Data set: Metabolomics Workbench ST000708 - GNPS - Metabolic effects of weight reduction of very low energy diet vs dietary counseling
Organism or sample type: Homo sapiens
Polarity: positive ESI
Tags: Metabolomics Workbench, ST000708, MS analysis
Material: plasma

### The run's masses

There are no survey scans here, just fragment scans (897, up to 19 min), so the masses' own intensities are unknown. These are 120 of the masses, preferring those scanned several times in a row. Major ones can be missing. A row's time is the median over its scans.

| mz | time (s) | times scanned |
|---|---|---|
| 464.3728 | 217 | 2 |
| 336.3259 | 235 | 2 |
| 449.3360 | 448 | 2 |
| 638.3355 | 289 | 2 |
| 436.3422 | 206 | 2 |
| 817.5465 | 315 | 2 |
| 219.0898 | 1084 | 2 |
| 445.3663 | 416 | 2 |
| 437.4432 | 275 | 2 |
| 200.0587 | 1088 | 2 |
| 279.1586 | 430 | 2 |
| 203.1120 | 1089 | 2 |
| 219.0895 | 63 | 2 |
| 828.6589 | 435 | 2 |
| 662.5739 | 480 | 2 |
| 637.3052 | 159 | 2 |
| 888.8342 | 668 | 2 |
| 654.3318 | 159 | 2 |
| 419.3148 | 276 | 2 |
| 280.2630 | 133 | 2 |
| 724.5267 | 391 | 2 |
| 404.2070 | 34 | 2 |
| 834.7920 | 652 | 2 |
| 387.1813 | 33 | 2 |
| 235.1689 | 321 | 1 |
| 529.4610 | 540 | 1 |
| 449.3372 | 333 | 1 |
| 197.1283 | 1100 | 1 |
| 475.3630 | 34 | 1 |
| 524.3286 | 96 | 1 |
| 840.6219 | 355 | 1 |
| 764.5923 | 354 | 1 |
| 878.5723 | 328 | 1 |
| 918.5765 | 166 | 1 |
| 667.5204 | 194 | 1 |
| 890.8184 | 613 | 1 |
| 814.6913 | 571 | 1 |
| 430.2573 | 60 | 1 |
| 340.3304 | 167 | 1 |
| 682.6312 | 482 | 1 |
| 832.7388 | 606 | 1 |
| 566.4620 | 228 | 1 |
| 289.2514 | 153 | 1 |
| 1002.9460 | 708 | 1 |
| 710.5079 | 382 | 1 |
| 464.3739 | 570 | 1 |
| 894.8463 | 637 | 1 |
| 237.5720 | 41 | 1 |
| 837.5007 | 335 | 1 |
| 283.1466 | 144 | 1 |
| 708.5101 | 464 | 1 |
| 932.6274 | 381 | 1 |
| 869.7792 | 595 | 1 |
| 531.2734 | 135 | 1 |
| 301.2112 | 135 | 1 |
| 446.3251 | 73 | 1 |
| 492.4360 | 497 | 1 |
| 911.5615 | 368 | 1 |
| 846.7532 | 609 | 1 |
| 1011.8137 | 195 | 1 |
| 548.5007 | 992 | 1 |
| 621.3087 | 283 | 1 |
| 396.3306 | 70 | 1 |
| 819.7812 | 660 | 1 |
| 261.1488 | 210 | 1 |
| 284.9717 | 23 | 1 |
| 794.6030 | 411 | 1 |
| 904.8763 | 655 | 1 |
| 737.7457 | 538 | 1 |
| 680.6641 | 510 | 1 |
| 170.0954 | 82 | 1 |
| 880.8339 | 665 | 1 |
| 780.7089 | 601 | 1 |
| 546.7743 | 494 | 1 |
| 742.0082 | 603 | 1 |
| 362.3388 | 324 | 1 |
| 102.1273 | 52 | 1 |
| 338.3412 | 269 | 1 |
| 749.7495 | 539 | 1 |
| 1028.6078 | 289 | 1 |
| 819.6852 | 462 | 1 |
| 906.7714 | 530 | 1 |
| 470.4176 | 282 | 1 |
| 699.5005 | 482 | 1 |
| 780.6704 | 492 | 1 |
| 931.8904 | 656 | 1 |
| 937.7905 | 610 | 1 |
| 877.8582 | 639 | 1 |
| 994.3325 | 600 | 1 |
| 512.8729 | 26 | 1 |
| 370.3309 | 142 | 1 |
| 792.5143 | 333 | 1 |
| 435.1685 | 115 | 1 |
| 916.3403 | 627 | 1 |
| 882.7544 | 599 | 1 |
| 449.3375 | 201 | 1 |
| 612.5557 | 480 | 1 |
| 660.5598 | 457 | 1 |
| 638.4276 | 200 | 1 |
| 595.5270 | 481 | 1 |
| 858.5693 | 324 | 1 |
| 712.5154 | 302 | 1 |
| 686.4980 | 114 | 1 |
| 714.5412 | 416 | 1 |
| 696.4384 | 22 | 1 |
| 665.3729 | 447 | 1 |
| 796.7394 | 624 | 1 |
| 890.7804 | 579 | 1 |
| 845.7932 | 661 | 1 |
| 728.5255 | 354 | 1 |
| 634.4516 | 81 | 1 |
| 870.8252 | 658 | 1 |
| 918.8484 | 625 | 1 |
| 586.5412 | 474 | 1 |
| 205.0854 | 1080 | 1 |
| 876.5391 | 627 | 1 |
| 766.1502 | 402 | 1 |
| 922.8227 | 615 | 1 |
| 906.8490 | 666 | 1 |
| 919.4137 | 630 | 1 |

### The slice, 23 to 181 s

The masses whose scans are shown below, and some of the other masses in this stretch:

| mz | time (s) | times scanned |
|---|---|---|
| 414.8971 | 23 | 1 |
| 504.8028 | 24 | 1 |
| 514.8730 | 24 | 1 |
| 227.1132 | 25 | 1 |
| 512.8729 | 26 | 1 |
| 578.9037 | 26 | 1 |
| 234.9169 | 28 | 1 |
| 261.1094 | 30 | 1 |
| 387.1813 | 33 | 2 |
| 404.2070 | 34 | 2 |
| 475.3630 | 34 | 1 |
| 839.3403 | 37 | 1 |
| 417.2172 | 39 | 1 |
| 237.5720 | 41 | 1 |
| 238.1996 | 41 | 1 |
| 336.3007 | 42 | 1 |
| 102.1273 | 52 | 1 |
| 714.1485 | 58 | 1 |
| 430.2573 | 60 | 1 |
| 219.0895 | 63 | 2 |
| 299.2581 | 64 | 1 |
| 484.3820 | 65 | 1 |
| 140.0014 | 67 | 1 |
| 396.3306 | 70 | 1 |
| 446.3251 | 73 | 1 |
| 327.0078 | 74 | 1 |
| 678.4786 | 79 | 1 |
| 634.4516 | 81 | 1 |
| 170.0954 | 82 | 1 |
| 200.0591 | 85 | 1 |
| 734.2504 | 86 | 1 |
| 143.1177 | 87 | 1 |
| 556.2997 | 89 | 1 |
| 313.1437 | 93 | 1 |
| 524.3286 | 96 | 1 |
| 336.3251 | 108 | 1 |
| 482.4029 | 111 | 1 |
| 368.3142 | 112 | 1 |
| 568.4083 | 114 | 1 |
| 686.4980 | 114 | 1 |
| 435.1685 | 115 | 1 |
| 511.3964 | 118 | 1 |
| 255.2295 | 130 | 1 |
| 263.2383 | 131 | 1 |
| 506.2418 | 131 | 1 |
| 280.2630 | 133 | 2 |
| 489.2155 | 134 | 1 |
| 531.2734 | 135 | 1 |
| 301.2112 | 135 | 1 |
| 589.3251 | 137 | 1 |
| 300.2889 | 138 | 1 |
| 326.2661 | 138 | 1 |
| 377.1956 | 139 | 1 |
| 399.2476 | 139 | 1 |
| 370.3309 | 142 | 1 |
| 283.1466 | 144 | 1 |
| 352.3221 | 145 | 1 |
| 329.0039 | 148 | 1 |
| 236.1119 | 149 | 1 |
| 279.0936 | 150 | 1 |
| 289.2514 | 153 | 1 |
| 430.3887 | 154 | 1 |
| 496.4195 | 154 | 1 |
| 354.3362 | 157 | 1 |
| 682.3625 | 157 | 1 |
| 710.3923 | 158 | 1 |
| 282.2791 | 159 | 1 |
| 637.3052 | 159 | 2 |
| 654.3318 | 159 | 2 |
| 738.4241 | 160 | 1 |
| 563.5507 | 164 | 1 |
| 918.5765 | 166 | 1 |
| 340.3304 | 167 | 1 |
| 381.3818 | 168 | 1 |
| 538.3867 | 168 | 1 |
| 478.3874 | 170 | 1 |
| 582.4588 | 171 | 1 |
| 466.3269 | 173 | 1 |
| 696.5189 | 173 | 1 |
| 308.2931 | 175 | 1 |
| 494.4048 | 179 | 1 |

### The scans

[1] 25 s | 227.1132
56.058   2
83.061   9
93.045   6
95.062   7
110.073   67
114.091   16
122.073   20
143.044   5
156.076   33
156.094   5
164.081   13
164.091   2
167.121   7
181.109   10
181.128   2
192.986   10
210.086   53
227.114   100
Tentative: Carnosine (C9H14N4O3, [M+H]+), c1nc[nH]c1CC(N=C(O)CCN)C(=O)O, or a close isomer.

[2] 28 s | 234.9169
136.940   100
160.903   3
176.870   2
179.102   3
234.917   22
Reads as inorganic or metal-containing ion.

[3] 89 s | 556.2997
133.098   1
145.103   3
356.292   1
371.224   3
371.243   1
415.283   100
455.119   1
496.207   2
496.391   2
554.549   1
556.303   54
Ion formula probably C28H47NO8P+.

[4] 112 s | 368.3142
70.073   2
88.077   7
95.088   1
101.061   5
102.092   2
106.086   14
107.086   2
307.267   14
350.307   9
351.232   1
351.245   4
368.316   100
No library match. No confident formula. By mass alone: 107.086 C8H11+, 106.086 C4H12NO2+, 102.092 C5H12NO+.

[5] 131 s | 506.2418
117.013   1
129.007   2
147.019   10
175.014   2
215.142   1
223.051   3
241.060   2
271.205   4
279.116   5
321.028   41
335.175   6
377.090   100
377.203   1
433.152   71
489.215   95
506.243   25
Likely formula C23H38O7P2 ([M+NH4]+, ion C23H42NO7P2+).
Candidates for C23H38O7P2 [M+NH4]+, with the chance of each: CC(C)(C)c1cc(C(C)(C)C)c(OP2OCC3(CO2)COP(=O)(O)OC3)c(C(C)(C)C)c1 (in silico) 0.18; not listed 0.82

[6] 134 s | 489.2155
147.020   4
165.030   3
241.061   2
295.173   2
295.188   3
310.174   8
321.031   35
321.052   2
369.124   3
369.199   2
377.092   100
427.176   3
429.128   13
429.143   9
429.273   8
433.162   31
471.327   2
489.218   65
Appears at about the same time as scan 5, and the two masses fit one molecule, C23H38O7P2, as [M+NH4]+ there and [M+H]+ here. So this ion is probably C23H39O7P2+.

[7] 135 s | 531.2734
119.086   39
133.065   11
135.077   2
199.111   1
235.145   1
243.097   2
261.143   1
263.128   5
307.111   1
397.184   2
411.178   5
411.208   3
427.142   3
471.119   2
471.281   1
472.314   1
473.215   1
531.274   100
Ion formula probably C33H39O6+. This ion alone may not settle the call.

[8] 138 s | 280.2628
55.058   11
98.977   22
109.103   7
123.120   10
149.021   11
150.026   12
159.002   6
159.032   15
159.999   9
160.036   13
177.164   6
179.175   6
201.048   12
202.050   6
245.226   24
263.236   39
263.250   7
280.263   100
The ion is C18H34NO+.

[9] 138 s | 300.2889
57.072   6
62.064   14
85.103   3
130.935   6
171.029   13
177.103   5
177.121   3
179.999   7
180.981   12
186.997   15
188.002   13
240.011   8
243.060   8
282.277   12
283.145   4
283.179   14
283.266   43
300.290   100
The ion is C18H38NO2+.

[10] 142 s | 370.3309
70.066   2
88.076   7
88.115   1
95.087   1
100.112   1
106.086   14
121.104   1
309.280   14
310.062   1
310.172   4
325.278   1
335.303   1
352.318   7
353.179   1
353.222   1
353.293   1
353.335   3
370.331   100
Ion formula probably C22H44NO3+. This ion alone may not settle the call.

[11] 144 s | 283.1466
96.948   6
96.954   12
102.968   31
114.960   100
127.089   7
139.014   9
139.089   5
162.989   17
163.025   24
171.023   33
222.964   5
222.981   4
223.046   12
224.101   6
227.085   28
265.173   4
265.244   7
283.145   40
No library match. No confident formula. Precursor loses C4H8 to 227.085.

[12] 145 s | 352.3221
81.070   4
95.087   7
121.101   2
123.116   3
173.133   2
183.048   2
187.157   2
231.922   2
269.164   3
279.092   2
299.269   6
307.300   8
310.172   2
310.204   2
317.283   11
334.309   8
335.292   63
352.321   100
The ion is C22H42NO2+.

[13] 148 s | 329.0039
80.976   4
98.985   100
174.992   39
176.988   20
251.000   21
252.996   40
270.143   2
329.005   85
Ion formula probably C9H19Cl3O4P+. The selected precursor is its M+2 isotope peak.

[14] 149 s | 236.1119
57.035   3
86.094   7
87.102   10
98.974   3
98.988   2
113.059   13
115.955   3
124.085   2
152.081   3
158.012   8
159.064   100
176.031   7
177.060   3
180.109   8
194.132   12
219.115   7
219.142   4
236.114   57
[M+NH4]+ of C9H14O6, probably triacetin, CC(=O)OCC(COC(C)=O)OC(C)=O. A better scan would help confirm this.
Candidates for C9H14O6 [M+NH4]+, with the chance of each: triacetin, CC(=O)OCC(COC(C)=O)OC(C)=O 0.75; not listed 0.25

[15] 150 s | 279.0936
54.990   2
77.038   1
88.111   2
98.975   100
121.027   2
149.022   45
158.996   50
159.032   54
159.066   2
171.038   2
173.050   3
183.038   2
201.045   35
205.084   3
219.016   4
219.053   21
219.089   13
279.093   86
The ion is C18H16OP+. Much of the strong signal is not assigned to this ion.

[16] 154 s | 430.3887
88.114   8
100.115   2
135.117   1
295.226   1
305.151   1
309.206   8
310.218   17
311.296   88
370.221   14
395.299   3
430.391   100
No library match. Formula candidates: C25H52NO4+ 0.44.

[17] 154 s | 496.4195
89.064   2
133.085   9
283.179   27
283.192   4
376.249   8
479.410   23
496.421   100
Ion formula probably C26H58NO7+.

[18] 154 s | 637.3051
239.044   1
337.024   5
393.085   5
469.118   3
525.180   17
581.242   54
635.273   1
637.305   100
Ion formula probably C33H51O8P2+. This ion alone may not settle the call.

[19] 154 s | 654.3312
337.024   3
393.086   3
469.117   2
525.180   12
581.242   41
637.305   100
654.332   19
Tentatively CC(C)(C)c1ccc(OP2(=O)OCC3(CO2)COP(=O)(Oc2ccc(C(C)(C)C)cc2C(C)(C)C)OC3)c(C(C)(C)C)c1 (C33H50O8P2, [M+NH4]+).
Candidates for C33H50O8P2 [M+NH4]+, with the chance of each: CC(C)(C)c1ccc(OP2(=O)OCC3(CO2)COP(=O)(Oc2ccc(C(C)(C)C)cc2C(C)(C)C)OC3)c(C(C)(C)C)c1 0.63; not listed 0.37

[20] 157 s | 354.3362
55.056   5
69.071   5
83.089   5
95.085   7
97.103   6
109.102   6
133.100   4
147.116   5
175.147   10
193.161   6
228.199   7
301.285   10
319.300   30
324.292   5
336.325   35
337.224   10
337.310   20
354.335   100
The ion is C22H44NO2+. A better scan would help confirm this.

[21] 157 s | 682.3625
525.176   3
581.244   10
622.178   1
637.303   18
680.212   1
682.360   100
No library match. Formula candidates: C35H56NO10S+ 0.27. Precursor loses C2H7N to 637.303.

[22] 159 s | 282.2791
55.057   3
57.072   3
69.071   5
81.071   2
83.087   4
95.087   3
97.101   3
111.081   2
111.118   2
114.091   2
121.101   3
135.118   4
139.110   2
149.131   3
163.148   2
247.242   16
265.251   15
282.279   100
Likely formula C18H35NO ([M+H]+, ion C18H36NO+).

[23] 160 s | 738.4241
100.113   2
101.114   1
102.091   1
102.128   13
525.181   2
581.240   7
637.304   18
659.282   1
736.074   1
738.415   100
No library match. No confident formula. By mass alone: 102.128 C6H16N+, 100.113 C6H14N+.

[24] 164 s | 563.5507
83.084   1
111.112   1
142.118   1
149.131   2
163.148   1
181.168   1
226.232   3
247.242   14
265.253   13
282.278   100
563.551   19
Elutes with scan 22, and together they fit one molecule, C18H35NO, as [M+H]+ there and [2M+H]+ here. So this ion is probably C36H71N2O2+.

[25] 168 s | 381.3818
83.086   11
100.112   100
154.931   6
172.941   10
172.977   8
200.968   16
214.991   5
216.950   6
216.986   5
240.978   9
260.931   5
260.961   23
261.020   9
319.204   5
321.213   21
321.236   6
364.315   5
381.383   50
Ion formula probably C24H49N2O+. A better scan would help confirm this.

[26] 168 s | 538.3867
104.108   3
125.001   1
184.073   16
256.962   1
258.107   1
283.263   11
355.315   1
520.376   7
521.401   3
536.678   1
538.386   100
Lipid: LPC 19:0 (C27H56NO7P, [M+H]+).

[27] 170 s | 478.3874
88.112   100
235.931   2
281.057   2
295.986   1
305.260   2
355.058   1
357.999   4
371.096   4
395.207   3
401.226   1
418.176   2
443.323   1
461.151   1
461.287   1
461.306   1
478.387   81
Ion formula probably C29H52NO4+. A better scan would help confirm this.

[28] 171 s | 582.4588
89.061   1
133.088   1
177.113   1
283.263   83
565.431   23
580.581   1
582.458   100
[M+NH4]+ of C30H60O9; a weak lead is CCCCCCCCCCCCCCCC(=O)OCCOCCOCCOCCOCCOCCOCCO or something close to it. A better scan would help confirm this.

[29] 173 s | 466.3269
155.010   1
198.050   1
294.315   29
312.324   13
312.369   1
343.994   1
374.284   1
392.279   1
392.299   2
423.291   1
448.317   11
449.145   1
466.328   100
Likely formula C23H48NO6P ([M+H]+, ion C23H49NO6P+).

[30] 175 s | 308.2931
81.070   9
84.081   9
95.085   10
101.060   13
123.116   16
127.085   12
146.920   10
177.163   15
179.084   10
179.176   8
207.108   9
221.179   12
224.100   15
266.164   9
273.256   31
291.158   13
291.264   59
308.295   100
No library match. No confident formula. Precursor loses H2O + NH3 to 273.256. By mass alone: 84.081 C5H10N+, 81.070 C6H9+. Possible markers: 84.081 (lysine or pipecolate immonium).

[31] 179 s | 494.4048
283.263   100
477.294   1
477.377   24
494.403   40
Likely formula C26H52O7 ([M+NH4]+, ion C26H56NO7+). Much of the strong signal is not assigned to this ion.

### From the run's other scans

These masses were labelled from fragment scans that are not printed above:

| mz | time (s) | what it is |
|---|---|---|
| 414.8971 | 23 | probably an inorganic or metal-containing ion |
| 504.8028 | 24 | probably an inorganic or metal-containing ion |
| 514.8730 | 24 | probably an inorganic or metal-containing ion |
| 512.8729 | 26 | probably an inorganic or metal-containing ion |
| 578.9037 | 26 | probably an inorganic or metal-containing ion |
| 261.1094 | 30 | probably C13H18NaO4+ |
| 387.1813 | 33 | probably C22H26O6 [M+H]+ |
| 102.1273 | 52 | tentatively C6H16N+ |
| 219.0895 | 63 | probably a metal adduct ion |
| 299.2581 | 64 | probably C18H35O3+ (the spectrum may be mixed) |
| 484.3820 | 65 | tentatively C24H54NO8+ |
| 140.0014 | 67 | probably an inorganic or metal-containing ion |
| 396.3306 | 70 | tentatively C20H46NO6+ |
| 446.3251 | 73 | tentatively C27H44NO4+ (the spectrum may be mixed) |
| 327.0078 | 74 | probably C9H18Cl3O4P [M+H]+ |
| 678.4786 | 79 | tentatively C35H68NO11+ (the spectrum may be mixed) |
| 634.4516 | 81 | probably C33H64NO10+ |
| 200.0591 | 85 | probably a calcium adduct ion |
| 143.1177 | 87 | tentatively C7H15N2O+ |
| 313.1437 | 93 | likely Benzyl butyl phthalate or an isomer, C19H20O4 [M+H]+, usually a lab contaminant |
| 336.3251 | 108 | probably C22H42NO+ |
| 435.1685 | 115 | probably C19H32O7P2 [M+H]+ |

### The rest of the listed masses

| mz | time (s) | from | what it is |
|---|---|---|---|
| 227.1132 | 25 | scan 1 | tentatively Carnosine or an isomer, C9H14N4O3 [M+H]+ |
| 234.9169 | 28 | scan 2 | probably an inorganic or metal-containing ion |
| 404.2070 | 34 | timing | probably [M+NH4]+ of the molecule that gives 387.1813 (C22H26O6) |
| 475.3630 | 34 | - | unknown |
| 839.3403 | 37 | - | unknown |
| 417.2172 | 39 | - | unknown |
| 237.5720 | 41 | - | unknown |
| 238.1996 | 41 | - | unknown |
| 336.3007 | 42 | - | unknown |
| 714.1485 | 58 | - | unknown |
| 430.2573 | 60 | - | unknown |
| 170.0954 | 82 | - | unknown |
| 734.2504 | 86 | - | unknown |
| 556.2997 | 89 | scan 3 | tentatively C28H47NO8P+ |
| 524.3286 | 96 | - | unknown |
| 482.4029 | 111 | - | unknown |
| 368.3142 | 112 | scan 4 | unknown |
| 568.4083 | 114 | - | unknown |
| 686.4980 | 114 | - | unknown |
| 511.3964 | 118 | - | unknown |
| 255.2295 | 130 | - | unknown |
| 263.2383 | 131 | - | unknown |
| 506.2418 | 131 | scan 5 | probably C23H38O7P2 [M+NH4]+ |
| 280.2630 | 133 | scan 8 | probably C18H34NO+ |
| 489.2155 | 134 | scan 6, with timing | probably [M+H]+ of the molecule that gives 506.2418 (C23H38O7P2) |
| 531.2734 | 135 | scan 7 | tentatively C33H39O6+ |
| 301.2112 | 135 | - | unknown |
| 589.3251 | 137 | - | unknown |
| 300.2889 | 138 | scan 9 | probably C18H38NO2+ |
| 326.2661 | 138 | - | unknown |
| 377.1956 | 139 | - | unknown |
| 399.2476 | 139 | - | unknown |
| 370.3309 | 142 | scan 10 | tentatively C22H44NO3+ |
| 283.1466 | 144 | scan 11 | unknown |
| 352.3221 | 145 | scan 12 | C22H42NO2+ |
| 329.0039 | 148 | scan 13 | perhaps an isotope peak of C9H19Cl3O4P+ |
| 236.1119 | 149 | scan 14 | likely triacetin, C9H14O6 [M+NH4]+ |
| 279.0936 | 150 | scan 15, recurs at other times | probably C18H16OP+ (the spectrum may be mixed) (perhaps background, or a peak's tail) |
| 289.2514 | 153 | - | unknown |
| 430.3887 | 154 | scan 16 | unknown |
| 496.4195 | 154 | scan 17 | tentatively C26H58NO7+ |
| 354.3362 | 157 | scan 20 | probably C22H44NO2+ |
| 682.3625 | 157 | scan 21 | unknown |
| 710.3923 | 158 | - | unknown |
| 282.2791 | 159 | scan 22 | probably C18H35NO [M+H]+ |
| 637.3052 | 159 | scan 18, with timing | probably [M+H]+ of the molecule that gives 654.3318 (C33H50O8P2), usually a lab contaminant |
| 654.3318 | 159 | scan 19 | tentatively CC(C)(C)c1ccc(OP2(=O)OCC3(CO2)COP(=O)(Oc2ccc(C(C)(C)C)cc2C(C)(C)C)OC3)c(C(C)(C)C)c1, C33H50O8P2 [M+NH4]+, usually a lab contaminant |
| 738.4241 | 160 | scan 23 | unknown |
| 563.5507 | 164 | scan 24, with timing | probably [2M+H]+ of the molecule that gives 282.2791 (C18H35NO) |
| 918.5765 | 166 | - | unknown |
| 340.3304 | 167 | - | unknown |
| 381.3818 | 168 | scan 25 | tentatively C24H49N2O+ |
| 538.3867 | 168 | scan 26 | LPC 19:0, C27H56NO7P [M+H]+ |
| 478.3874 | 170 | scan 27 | tentatively C29H52NO4+ |
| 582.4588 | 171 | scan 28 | tentatively CCCCCCCCCCCCCCCC(=O)OCCOCCOCCOCCOCCOCCOCCO or an isomer, C30H60O9 [M+NH4]+, usually a lab contaminant |
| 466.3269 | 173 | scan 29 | probably C23H48NO6P [M+H]+ |
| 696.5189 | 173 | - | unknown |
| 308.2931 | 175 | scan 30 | unknown |
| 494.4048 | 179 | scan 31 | probably C26H52O7 [M+NH4]+ (the spectrum may be mixed) |

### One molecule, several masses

- At 33 s, 2 masses probably come from one molecule, C22H26O6: 387.1813 [M+H]+ and 404.2070 [M+NH4]+.
- At 131 s, 2 masses probably come from one molecule, C23H38O7P2: 506.2418 [M+NH4]+ and 489.2155 [M+H]+.
- At 159 s, 2 masses probably come from one molecule, C18H35NO: 282.2791 [M+H]+ and 563.5507 [2M+H]+.
- At 159 s, 2 masses probably come from one molecule, tentatively CC(C)(C)c1ccc(OP2(=O)OCC3(CO2)COP(=O)(Oc2ccc(C(C)(C)C)cc2C(C)(C)C)OC3)c(C(C)(C)C)c1 (C33H50O8P2), usually a lab contaminant: 654.3318 [M+NH4]+ and 637.3052 [M+H]+.